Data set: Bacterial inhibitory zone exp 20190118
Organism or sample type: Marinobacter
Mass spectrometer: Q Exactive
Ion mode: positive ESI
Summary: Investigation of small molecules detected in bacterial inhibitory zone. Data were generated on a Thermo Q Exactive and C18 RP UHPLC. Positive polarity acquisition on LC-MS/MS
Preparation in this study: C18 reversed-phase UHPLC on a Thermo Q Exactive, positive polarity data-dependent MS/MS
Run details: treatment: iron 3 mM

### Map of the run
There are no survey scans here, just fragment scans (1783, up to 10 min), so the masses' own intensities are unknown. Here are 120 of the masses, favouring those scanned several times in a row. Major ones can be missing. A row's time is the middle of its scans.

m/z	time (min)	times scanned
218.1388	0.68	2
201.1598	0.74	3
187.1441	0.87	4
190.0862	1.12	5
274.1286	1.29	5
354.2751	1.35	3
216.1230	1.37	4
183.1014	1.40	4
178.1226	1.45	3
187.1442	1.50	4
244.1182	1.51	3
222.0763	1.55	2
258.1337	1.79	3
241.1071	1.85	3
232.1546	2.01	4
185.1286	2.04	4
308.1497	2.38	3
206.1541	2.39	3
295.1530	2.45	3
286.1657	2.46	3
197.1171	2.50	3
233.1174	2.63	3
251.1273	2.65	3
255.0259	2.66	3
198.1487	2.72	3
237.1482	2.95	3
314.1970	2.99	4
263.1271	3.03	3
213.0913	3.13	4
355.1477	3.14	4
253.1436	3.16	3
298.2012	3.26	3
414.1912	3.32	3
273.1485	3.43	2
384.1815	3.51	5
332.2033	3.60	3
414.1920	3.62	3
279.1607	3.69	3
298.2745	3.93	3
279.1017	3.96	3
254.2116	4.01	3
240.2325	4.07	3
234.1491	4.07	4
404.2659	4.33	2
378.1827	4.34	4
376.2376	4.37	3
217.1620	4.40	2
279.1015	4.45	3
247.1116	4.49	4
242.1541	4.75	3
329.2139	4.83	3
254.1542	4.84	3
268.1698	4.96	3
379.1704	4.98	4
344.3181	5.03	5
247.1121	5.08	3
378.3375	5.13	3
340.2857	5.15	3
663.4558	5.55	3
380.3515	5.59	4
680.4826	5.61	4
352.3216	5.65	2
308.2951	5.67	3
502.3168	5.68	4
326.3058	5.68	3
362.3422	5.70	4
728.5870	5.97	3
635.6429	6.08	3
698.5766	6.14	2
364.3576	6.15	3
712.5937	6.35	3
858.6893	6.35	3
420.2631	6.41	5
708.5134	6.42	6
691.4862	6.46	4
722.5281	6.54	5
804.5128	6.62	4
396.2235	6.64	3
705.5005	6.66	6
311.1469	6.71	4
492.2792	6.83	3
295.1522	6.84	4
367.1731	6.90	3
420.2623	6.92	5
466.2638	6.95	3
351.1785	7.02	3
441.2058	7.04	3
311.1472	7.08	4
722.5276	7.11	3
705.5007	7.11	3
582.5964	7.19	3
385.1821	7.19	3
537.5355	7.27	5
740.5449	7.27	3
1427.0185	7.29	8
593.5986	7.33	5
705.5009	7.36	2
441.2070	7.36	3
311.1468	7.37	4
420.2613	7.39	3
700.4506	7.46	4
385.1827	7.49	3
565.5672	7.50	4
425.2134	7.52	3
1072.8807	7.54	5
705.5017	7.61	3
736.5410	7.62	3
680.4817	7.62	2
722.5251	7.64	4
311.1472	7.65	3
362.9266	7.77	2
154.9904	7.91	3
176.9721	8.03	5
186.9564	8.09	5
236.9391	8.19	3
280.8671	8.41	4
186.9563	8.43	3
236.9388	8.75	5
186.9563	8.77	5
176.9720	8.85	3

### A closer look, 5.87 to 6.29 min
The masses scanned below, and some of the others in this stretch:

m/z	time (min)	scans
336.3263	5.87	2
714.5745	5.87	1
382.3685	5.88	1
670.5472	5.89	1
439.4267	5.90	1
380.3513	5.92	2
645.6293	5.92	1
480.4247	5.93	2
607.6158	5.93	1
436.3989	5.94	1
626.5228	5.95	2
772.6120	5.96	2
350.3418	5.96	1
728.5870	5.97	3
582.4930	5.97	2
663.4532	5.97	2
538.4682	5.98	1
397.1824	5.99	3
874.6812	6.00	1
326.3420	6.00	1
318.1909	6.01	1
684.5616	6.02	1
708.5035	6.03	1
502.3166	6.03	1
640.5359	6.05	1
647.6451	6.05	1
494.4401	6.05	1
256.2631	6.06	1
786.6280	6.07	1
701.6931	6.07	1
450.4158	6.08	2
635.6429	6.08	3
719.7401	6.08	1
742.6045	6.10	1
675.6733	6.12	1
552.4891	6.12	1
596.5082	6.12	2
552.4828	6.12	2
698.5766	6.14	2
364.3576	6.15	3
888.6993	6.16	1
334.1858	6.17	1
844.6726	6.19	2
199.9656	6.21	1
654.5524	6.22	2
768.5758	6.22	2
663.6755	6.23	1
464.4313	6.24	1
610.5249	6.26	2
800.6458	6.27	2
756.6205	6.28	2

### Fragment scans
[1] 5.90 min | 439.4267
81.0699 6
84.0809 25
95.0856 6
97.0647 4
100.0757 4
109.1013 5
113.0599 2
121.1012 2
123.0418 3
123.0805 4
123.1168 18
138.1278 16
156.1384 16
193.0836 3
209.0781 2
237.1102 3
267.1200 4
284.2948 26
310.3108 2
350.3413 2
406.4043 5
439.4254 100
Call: Fragments with one fitting formula: 138.1278 C9H16N+, 123.1168 C9H15+, 121.1012 C9H13+, 109.1013 C8H13+, 95.0856 C7H11+, 84.0809 C5H10N+, 81.0699 C6H9+. Ranked ion formulas (unconfirmed): C27H55N2O2+, score 0.28. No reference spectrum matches.

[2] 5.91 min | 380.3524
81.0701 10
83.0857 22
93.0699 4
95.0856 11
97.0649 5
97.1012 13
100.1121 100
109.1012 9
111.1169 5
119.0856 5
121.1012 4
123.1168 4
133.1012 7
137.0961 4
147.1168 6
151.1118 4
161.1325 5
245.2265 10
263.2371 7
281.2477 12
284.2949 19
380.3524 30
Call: Tentative composition C24H46NO2+. Estimated probability 0.88.
Fragment ions: 81.0701 C6H9+; 83.0857 C6H11+; 95.0856 C7H11+; 97.0649 C6H9O+; 97.1012 C7H13+; 100.1121 C6H14N+; 109.1012 C8H13+; 111.1169 C8H15+; 119.0856 C9H11+; 121.1012 C9H13+; 123.1168 C9H15+; 133.1012 C10H13+; 147.1168 C11H15+; 151.1118 C10H15O+; 161.1325 C12H17+; 263.2371 C18H31O+; 281.2477 C18H33O2+ (C6H13N lost); 284.2949 C18H38NO+ (C6H8O lost); 380.3524 precursor

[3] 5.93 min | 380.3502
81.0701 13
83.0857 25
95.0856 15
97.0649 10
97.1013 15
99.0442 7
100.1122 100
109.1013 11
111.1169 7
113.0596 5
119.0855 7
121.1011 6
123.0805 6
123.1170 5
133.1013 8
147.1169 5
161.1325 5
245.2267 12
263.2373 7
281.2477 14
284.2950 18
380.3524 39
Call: Ion C24H46NO2+, likely [M+H]+ of C24H45NO2; structure open. Estimated probability 0.85.
Fragment ions: 81.0701 C6H9+; 83.0857 C6H11+; 95.0856 C7H11+; 97.0649 C6H9O+; 97.1013 C7H13+; 99.0442 C5H7O2+; 100.1122 C6H14N+; 109.1013 C8H13+; 111.1169 C8H15+; 113.0596 C6H9O2+; 119.0855 C9H11+; 121.1011 C9H13+; 123.1170 C9H15+; 133.1013 C10H13+; 147.1169 C11H15+; 161.1325 C12H17+; 263.2373 C18H31O+; 281.2477 C18H33O2+ (C6H13N lost); 284.2950 C18H38NO+ (C6H8O lost); 380.3524 precursor

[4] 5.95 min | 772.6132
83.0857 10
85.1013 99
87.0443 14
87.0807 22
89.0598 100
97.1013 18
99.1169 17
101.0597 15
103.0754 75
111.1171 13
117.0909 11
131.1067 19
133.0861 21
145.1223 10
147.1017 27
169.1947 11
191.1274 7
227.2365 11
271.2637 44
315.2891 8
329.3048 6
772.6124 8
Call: Tentative composition C40H86NO12+. Estimated probability 0.67.
Fragment ions: 83.0857 C6H11+; 85.1013 C6H13+; 87.0443 C4H7O2+; 87.0807 C5H11O+; 89.0598 C4H9O2+; 97.1013 C7H13+; 99.1169 C7H15+; 101.0597 C5H9O2+; 103.0754 C5H11O2+; 111.1171 C8H15+; 117.0909 C6H13O2+; 131.1067 C7H15O2+; 133.0861 C6H13O3+; 145.1223 C8H17O2+; 147.1017 C7H15O3+; 169.1947 C12H25+; 191.1274 C9H19O4+; 227.2365 C15H31O+; 271.2637 C17H35O2+; 315.2891 C19H39O3+; 329.3048 C20H41O3+; 772.6124 precursor
Structure candidates for C40H82O12 [M+NH4]+, most likely first: CCCCCCCCCCCCOCC(C)OCC(C)OCC(C)OCC(C)OCC(C)OCC(C)OCCOCCOCCOCCOCCO (22%); something else (78%)

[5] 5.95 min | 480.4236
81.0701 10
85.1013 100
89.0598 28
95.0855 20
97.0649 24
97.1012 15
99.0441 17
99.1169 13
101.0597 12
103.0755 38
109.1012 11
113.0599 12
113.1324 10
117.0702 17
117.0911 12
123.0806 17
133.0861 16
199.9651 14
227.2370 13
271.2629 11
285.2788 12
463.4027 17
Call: Ion C26H58NO6+, likely [M+NH4]+ of C26H54O6; structure open. Estimated probability 0.82.
Fragment ions: 81.0701 C6H9+; 85.1013 C6H13+; 95.0855 C7H11+; 97.0649 C6H9O+; 97.1012 C7H13+; 99.0441 C5H7O2+; 99.1169 C7H15+; 101.0597 C5H9O2+; 103.0755 C5H11O2+; 109.1012 C8H13+; 113.0599 C6H9O2+; 113.1324 C8H17+; 117.0702 C9H9+; 117.0911 C6H13O2+; 227.2370 C15H31O+; 463.4027 C26H55O6+ (NH3 lost)
Structure candidates for C26H54O6 [M+NH4]+, most likely first: CCCCCCCCCCCCOCC(C)OCC(C)OCC(C)OCC(C)OCCO (in silico) (16%); something else (84%)

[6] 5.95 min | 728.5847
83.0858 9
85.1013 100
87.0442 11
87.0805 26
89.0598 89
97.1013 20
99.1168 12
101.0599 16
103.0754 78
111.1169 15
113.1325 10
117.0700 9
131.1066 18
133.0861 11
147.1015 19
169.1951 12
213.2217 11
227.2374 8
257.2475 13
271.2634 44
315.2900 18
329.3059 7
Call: [M+NH4]+ of C38H78O11; a weak lead is CCCCCCCCCCCCOCC(C)OCC(C)OCC(C)OCC(C)OCC(C)OCC(C)OCCOCCOCCOCCO or something close to it. Estimated probability 0.51.
Fragment ions: 83.0858 C6H11+; 85.1013 C6H13+; 87.0442 C4H7O2+; 87.0805 C5H11O+; 97.1013 C7H13+; 99.1168 C7H15+; 101.0599 C5H9O2+; 103.0754 C5H11O2+; 111.1169 C8H15+; 113.1325 C8H17+; 117.0700 C9H9+; 131.1066 C7H15O2+; 147.1015 C7H15O3+; 169.1951 C12H25+; 213.2217 C14H29O+; 227.2374 C15H31O+; 257.2475 C16H33O2+; 271.2634 C17H35O2+; 315.2900 C19H39O3+; 329.3059 C20H41O3+

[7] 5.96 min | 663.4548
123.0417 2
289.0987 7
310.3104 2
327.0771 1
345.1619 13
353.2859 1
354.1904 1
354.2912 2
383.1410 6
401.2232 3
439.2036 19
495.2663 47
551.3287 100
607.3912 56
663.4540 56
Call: C42H63O4P, seen as [M+H]+. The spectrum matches Tris(2,4-di-tert-butylphenyl)phosphate, CC(C)(C)c1ccc(OP(=O)(Oc2ccc(C(C)(C)C)cc2C(C)(C)C)Oc2ccc(C(C)(C)C)cc2C(C)(C)C)c(C(C)(C)C)c1 (MSI level 2).
Fragment ions: 383.1410 C22H24O4P+; 439.2036 C26H32O4P+; 495.2663 C30H40O4P+; 551.3287 C34H48O4P+; 607.3912 C38H56O4P+ (C4H8 lost); 663.4540 precursor

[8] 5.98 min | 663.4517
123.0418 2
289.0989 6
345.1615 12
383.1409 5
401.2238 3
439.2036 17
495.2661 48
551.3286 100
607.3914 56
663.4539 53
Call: C42H63O4P, seen as [M+H]+. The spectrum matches Tris(2,4-di-tert-butylphenyl)phosphate, CC(C)(C)c1ccc(OP(=O)(Oc2ccc(C(C)(C)C)cc2C(C)(C)C)Oc2ccc(C(C)(C)C)cc2C(C)(C)C)c(C(C)(C)C)c1 (MSI level 2).
Fragment ions: 383.1409 C22H24O4P+; 439.2036 C26H32O4P+; 495.2661 C30H40O4P+; 551.3286 C34H48O4P+; 607.3914 C38H56O4P+ (C4H8 lost); 663.4539 precursor

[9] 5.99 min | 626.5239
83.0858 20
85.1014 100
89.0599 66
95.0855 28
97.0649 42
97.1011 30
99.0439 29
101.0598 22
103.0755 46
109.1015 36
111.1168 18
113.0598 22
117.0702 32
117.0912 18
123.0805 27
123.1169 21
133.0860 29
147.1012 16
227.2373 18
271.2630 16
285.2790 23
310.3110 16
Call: [M+NH4]+ of C33H68O9; a weak lead is CCCCCCCCCCCCOCC(C)OCC(C)OCC(C)OCC(C)OCC(C)OCCOCCOCCO or something close to it. Estimated probability 0.51.
Fragment ions: 83.0858 C6H11+; 85.1014 C6H13+; 95.0855 C7H11+; 97.0649 C6H9O+; 97.1011 C7H13+; 99.0439 C5H7O2+; 101.0598 C5H9O2+; 103.0755 C5H11O2+; 109.1015 C8H13+; 111.1168 C8H15+; 113.0598 C6H9O2+; 117.0702 C9H9+; 117.0912 C6H13O2+; 123.1169 C9H15+; 147.1012 C7H15O3+; 227.2373 C15H31O+; 271.2630 C17H35O2+; 285.2790 C18H37O2+; 310.3110 C20H40NO+
Structure candidates for C33H68O9 [M+NH4]+, most likely first: CCCCCCCCCCCCOCC(C)OCC(C)OCC(C)OCC(C)OCC(C)OCCOCCOCCO (26%); something else (74%)

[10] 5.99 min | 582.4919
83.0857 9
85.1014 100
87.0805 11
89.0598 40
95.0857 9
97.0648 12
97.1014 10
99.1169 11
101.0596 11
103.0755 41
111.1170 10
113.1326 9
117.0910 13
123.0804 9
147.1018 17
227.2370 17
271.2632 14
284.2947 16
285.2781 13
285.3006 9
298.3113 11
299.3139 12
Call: [M+NH4]+ of C31H64O8; a weak lead is CCCCCCCCCCCCOCC(C)OCC(C)OCC(C)OCC(C)OCC(C)OCCOCCO or something close to it. Estimated probability 0.51.
Fragment ions: 83.0857 C6H11+; 85.1014 C6H13+; 87.0805 C5H11O+; 95.0857 C7H11+; 97.0648 C6H9O+; 97.1014 C7H13+; 99.1169 C7H15+; 101.0596 C5H9O2+; 103.0755 C5H11O2+; 111.1170 C8H15+; 113.1326 C8H17+; 117.0910 C6H13O2+; 147.1018 C7H15O3+; 227.2370 C15H31O+; 271.2632 C17H35O2+; 284.2947 C18H38NO+; 285.2781 C18H37O2+; 298.3113 C19H40NO+
Structure candidates for C31H64O8 [M+NH4]+, most likely first: CCCCCCCCCCCCOCC(C)OCC(C)OCC(C)OCC(C)OCC(C)OCCOCCO (35%); something else (65%)

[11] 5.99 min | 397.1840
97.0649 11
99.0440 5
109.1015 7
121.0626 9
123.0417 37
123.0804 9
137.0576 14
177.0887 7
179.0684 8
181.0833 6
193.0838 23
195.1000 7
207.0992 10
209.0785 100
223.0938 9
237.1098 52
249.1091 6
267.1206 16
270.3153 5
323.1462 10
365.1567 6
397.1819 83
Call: Ion C18H30NaO8+, likely [M+Na]+ of C18H30O8; structure open. Estimated probability 0.90.
Fragment ions: 97.0649 C6H9O+; 99.0440 C5H7O2+; 109.1015 C8H13+; 121.0626 C6H10NaO+; 123.0417 C5H8NaO2+; 137.0576 C6H10NaO2+; 177.0887 C9H14NaO2+; 179.0684 C8H12NaO3+; 181.0833 C8H14NaO3+; 193.0838 C9H14NaO3+; 195.1000 C9H16NaO3+; 207.0992 C10H16NaO3+; 209.0785 C9H14NaO4+; 223.0938 C10H16NaO4+; 237.1098 C11H18NaO4+; 249.1091 C12H18NaO4+; 267.1206 C12H20NaO5+; 323.1462 C15H24NaO6+ (C3H6O2 lost); 365.1567 C17H26NaO7+ (CH4O lost); 397.1819 precursor

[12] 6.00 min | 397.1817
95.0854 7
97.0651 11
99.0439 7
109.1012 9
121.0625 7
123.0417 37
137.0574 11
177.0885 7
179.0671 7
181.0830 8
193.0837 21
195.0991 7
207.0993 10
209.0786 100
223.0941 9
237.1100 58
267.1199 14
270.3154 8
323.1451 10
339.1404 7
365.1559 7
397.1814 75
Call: Ion C18H30NaO8+, likely [M+Na]+ of C18H30O8; structure open. Estimated probability 0.89.
Fragment ions: 95.0854 C7H11+; 97.0651 C6H9O+; 99.0439 C5H7O2+; 109.1012 C8H13+; 121.0625 C6H10NaO+; 123.0417 C5H8NaO2+; 137.0574 C6H10NaO2+; 177.0885 C9H14NaO2+; 179.0671 C8H12NaO3+; 181.0830 C8H14NaO3+; 193.0837 C9H14NaO3+; 195.0991 C9H16NaO3+; 207.0993 C10H16NaO3+; 209.0786 C9H14NaO4+; 223.0941 C10H16NaO4+; 237.1100 C11H18NaO4+; 267.1199 C12H20NaO5+; 323.1451 C15H24NaO6+ (C3H6O2 lost); 339.1404 C15H24NaO7+ (C3H6O lost); 365.1559 C17H26NaO7+ (CH4O lost); 397.1814 precursor

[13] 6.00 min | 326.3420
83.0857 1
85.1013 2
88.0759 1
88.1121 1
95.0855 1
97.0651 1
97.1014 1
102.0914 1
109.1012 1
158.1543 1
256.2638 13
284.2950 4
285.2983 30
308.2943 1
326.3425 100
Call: Ion formula C21H44NO+; adduct and structure open.

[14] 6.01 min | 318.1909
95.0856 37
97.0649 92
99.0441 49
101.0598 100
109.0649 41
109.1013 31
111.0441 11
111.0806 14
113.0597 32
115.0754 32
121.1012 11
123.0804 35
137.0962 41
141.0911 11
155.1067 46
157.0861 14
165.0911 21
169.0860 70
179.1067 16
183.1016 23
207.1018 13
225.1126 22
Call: Ion C15H28NO6+, likely [M+NH4]+ of C15H24O6; structure open. Estimated probability 0.93.
Fragment ions: 95.0856 C7H11+; 97.0649 C6H9O+; 99.0441 C5H7O2+; 101.0598 C5H9O2+; 109.0649 C7H9O+; 109.1013 C8H13+; 111.0441 C6H7O2+; 111.0806 C7H11O+; 113.0597 C6H9O2+; 115.0754 C6H11O2+; 121.1012 C9H13+; 137.0962 C9H13O+; 141.0911 C8H13O2+; 155.1067 C9H15O2+; 157.0861 C8H13O3+; 165.0911 C10H13O2+; 169.0860 C9H13O3+; 183.1016 C10H15O3+; 207.1018 C12H15O3+; 225.1126 C12H17O4+

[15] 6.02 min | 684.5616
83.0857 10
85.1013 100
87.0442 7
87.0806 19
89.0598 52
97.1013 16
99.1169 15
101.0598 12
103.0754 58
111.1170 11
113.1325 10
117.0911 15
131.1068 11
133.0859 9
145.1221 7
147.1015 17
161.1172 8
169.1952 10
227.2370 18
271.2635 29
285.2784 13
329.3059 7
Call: Ion C36H78NO10+, likely [M+NH4]+ of C36H74O10; structure open. Estimated probability 0.99. Class: Organooxygen compounds.
Fragment ions: 83.0857 C6H11+; 85.1013 C6H13+; 87.0442 C4H7O2+; 87.0806 C5H11O+; 97.1013 C7H13+; 99.1169 C7H15+; 101.0598 C5H9O2+; 103.0754 C5H11O2+; 111.1170 C8H15+; 113.1325 C8H17+; 117.0911 C6H13O2+; 131.1068 C7H15O2+; 145.1221 C8H17O2+; 147.1015 C7H15O3+; 161.1172 C8H17O3+; 169.1952 C12H25+; 227.2370 C15H31O+; 271.2635 C17H35O2+; 285.2784 C18H37O2+; 329.3059 C20H41O3+
Structure candidates for C36H74O10 [M+NH4]+, most likely first: CCCCCCCCCCCCOCC(C)OCC(C)OCC(C)OCC(C)OCC(C)OCC(C)OCCOCCOCCO (27%); something else (73%)

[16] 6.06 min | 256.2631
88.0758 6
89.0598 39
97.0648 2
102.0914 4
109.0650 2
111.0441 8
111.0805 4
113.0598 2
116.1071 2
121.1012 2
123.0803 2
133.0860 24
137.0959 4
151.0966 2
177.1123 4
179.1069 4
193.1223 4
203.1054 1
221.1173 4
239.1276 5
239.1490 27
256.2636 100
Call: Fragments with one fitting formula: 88.0758 C4H10NO+. No confident formula. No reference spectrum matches.

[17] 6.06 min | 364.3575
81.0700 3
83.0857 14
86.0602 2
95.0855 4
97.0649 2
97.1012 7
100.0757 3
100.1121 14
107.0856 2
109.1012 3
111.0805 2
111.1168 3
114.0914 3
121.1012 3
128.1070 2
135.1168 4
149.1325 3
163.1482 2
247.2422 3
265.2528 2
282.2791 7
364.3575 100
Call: Ion formula C24H46NO+; adduct and structure open. Estimated probability 0.97.
Fragment ions: 81.0700 C6H9+; 83.0857 C6H11+; 86.0602 C4H8NO+; 95.0855 C7H11+; 97.0649 C6H9O+; 97.1012 C7H13+; 100.0757 C5H10NO+; 100.1121 C6H14N+; 107.0856 C8H11+; 109.1012 C8H13+; 111.0805 C7H11O+; 111.1168 C8H15+; 114.0914 C6H12NO+; 121.1012 C9H13+; 128.1070 C7H14NO+; 135.1168 C10H15+; 149.1325 C11H17+; 163.1482 C12H19+; 247.2422 C18H31+; 265.2528 C18H33O+ (C6H13N lost); 282.2791 C18H36NO+ (C6H10 lost); 364.3575 precursor

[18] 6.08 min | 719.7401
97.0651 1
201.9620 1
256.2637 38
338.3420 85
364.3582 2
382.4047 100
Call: Ranked ion formulas (unconfirmed): C47H95N2O2+, score 0.41. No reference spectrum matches.

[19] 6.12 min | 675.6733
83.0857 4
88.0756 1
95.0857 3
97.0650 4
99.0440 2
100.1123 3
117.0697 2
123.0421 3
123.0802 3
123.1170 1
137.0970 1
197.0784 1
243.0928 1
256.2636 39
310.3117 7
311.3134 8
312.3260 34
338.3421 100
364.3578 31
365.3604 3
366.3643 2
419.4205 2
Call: Possibly a dimer of the ion at 338.3421. Ranked ion formulas (unconfirmed): C44H87N2O2+, score 0.16. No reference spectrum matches.

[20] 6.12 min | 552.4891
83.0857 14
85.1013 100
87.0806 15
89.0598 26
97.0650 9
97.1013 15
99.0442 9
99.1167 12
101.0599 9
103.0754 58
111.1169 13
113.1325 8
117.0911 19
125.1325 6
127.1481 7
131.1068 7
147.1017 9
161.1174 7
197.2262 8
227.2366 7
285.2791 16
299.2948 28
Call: [M+NH4]+ of C30H62O7; a weak lead is CCCCCCCCCCCCCCOCC(C)OCC(C)OCC(C)OCC(C)OCCOCCO or something close to it. Estimated probability 0.51. Class: Organooxygen compounds.
Fragment ions: 83.0857 C6H11+; 85.1013 C6H13+; 87.0806 C5H11O+; 97.0650 C6H9O+; 97.1013 C7H13+; 99.0442 C5H7O2+; 99.1167 C7H15+; 101.0599 C5H9O2+; 103.0754 C5H11O2+; 111.1169 C8H15+; 113.1325 C8H17+; 117.0911 C6H13O2+; 125.1325 C9H17+; 127.1481 C9H19+; 131.1068 C7H15O2+; 147.1017 C7H15O3+; 161.1174 C8H17O3+; 197.2262 C14H29+; 227.2366 C15H31O+; 285.2791 C18H37O2+; 299.2948 C19H39O2+
Structure candidates for C30H62O7 [M+NH4]+, most likely first: CCCCCCCCCCCCCCOCC(C)OCC(C)OCC(C)OCC(C)OCCOCCO (36%); something else (64%)

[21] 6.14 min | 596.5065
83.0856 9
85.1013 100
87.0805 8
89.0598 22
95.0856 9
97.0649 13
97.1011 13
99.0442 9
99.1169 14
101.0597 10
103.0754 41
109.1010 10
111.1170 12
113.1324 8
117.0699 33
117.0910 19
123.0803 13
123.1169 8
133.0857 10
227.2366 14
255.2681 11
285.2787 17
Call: Ion C32H70NO8+, likely [M+NH4]+ of C32H66O8; structure open. Estimated probability 0.97. Class: Organooxygen compounds.
Fragment ions: 83.0856 C6H11+; 85.1013 C6H13+; 87.0805 C5H11O+; 95.0856 C7H11+; 97.0649 C6H9O+; 97.1011 C7H13+; 99.0442 C5H7O2+; 99.1169 C7H15+; 101.0597 C5H9O2+; 103.0754 C5H11O2+; 109.1010 C8H13+; 111.1170 C8H15+; 113.1324 C8H17+; 117.0699 C9H9+; 117.0910 C6H13O2+; 123.1169 C9H15+; 227.2366 C15H31O+; 255.2681 C17H35O+; 285.2787 C18H37O2+

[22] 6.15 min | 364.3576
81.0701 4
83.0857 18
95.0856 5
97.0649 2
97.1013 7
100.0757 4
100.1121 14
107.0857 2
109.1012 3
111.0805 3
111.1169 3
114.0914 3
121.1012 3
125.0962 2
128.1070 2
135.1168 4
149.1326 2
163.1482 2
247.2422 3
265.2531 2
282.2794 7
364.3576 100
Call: Ion formula C24H46NO+; adduct and structure open. Estimated probability 0.97.
Fragment ions: 81.0701 C6H9+; 83.0857 C6H11+; 95.0856 C7H11+; 97.0649 C6H9O+; 97.1013 C7H13+; 100.0757 C5H10NO+; 100.1121 C6H14N+; 107.0857 C8H11+; 109.1012 C8H13+; 111.0805 C7H11O+; 111.1169 C8H15+; 114.0914 C6H12NO+; 121.1012 C9H13+; 125.0962 C8H13O+; 128.1070 C7H14NO+; 135.1168 C10H15+; 149.1326 C11H17+; 163.1482 C12H19+; 247.2422 C18H31+; 265.2531 C18H33O+ (C6H13N lost); 282.2794 C18H36NO+ (C6H10 lost); 364.3576 precursor

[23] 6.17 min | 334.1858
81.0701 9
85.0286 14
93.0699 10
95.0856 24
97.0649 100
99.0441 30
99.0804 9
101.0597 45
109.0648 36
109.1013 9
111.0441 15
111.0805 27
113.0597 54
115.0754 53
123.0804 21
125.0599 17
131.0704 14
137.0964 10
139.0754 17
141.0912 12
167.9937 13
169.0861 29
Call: Ion C15H28NO7+, likely [M+NH4]+ of C15H24O7; structure open. Estimated probability 0.93.
Fragment ions: 81.0701 C6H9+; 85.0286 C4H5O2+; 93.0699 C7H9+; 95.0856 C7H11+; 97.0649 C6H9O+; 99.0441 C5H7O2+; 99.0804 C6H11O+; 101.0597 C5H9O2+; 109.0648 C7H9O+; 109.1013 C8H13+; 111.0441 C6H7O2+; 111.0805 C7H11O+; 113.0597 C6H9O2+; 115.0754 C6H11O2+; 125.0599 C7H9O2+; 131.0704 C6H11O3+; 137.0964 C9H13O+; 139.0754 C8H11O2+; 141.0912 C8H13O2+; 169.0861 C9H13O3+

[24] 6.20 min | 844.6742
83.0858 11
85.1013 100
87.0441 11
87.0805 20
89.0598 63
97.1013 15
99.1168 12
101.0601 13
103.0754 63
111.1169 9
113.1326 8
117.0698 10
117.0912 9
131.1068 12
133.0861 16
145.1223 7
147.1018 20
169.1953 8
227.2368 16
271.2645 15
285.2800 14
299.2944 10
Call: Ion C44H94NO13+, likely [M+NH4]+ of C44H90O13; structure open. Estimated probability 0.98. Class: Organooxygen compounds.
Fragment ions: 83.0858 C6H11+; 85.1013 C6H13+; 87.0441 C4H7O2+; 87.0805 C5H11O+; 97.1013 C7H13+; 99.1168 C7H15+; 101.0601 C5H9O2+; 103.0754 C5H11O2+; 111.1169 C8H15+; 113.1326 C8H17+; 117.0698 C9H9+; 117.0912 C6H13O2+; 131.1068 C7H15O2+; 145.1223 C8H17O2+; 147.1018 C7H15O3+; 169.1953 C12H25+; 227.2368 C15H31O+; 271.2645 C17H35O2+; 285.2800 C18H37O2+; 299.2944 C19H39O2+

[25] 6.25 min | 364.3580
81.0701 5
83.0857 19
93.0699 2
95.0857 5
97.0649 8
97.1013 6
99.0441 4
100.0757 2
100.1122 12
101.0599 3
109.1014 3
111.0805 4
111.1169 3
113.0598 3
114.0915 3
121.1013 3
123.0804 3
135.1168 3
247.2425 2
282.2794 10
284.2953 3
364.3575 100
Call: Ion C24H46NO+, likely [M+H]+ of C24H45NO; structure open. Estimated probability 0.85.
Fragment ions: 81.0701 C6H9+; 83.0857 C6H11+; 93.0699 C7H9+; 95.0857 C7H11+; 97.0649 C6H9O+; 97.1013 C7H13+; 100.0757 C5H10NO+; 100.1122 C6H14N+; 109.1014 C8H13+; 111.0805 C7H11O+; 111.1169 C8H15+; 114.0915 C6H12NO+; 121.1013 C9H13+; 135.1168 C10H15+; 247.2425 C18H31+; 282.2794 C18H36NO+ (C6H10 lost); 284.2953 C18H38NO+ (C6H8 lost); 364.3575 precursor

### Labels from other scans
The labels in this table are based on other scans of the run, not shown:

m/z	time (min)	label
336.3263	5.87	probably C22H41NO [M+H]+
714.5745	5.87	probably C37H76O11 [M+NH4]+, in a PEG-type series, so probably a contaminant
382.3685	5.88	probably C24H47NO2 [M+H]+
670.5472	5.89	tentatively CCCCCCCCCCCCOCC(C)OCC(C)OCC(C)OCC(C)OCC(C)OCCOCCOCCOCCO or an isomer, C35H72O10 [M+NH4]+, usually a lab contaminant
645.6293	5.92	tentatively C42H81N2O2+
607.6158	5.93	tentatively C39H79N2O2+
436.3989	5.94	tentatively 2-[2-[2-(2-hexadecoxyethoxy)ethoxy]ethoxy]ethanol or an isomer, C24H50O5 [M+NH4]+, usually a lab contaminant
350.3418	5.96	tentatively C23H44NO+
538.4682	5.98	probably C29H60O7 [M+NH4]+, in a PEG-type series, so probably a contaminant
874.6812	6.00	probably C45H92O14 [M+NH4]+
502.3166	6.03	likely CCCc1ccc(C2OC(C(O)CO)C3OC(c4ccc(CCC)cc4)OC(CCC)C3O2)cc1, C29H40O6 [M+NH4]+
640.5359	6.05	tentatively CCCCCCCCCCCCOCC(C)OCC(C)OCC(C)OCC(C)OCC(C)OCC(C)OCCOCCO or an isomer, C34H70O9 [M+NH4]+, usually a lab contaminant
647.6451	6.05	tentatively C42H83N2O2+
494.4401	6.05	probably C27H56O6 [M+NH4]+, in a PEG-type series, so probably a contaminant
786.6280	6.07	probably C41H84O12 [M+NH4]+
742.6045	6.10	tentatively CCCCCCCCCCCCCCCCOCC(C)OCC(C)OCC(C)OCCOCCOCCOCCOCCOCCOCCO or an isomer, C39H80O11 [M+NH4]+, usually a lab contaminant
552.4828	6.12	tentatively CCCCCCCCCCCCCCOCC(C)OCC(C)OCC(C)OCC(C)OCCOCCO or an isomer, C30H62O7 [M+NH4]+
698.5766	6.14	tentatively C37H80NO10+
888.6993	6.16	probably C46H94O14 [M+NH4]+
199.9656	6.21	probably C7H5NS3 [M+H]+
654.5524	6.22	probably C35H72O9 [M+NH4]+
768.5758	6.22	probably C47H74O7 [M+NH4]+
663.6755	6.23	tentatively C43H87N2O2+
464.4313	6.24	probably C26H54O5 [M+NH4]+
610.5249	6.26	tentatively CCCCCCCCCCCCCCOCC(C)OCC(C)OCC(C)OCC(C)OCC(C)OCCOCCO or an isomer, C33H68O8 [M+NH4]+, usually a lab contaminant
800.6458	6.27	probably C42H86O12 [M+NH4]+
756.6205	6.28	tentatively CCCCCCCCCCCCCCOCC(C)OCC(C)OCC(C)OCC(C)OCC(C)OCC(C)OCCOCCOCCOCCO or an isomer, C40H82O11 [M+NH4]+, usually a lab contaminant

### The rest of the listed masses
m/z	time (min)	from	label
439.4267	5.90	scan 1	unassigned
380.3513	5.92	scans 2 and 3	probably C24H45NO2 [M+H]+
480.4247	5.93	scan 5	probably C26H54O6 [M+NH4]+, in a PEG-type series, so probably a contaminant
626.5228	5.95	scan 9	tentatively CCCCCCCCCCCCOCC(C)OCC(C)OCC(C)OCC(C)OCC(C)OCCOCCOCCO or an isomer, C33H68O9 [M+NH4]+, usually a lab contaminant
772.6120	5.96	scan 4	tentatively C40H86NO12+
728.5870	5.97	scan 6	tentatively CCCCCCCCCCCCOCC(C)OCC(C)OCC(C)OCC(C)OCC(C)OCC(C)OCCOCCOCCOCCO or an isomer, C38H78O11 [M+NH4]+, usually a lab contaminant
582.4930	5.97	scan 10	tentatively CCCCCCCCCCCCOCC(C)OCC(C)OCC(C)OCC(C)OCC(C)OCCOCCO or an isomer, C31H64O8 [M+NH4]+, usually a lab contaminant
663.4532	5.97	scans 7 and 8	putatively Tris(2,4-di-tert-butylphenyl)phosphate, C42H63O4P [M+H]+, usually a lab contaminant
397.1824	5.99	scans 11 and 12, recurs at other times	probably C18H30O8 [M+Na]+ (perhaps background, or a peak's tail)
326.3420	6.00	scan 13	probably C21H44NO+
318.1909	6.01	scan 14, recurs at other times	probably C15H24O6 [M+NH4]+ (perhaps background, or a peak's tail)
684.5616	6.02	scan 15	probably C36H74O10 [M+NH4]+
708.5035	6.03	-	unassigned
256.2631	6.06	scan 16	unassigned
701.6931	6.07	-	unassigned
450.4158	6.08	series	probably a PEG-type polymer or detergent, in a series 44.026 Da apart in neutral mass
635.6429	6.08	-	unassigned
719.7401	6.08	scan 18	unassigned
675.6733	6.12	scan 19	unassigned
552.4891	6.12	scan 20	tentatively CCCCCCCCCCCCCCOCC(C)OCC(C)OCC(C)OCC(C)OCCOCCO or an isomer, C30H62O7 [M+NH4]+
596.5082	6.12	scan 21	probably C32H66O8 [M+NH4]+
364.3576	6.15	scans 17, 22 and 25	probably C24H45NO [M+H]+
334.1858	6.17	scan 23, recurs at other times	probably C15H24O7 [M+NH4]+ (perhaps background, or a peak's tail)
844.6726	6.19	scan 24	probably C44H90O13 [M+NH4]+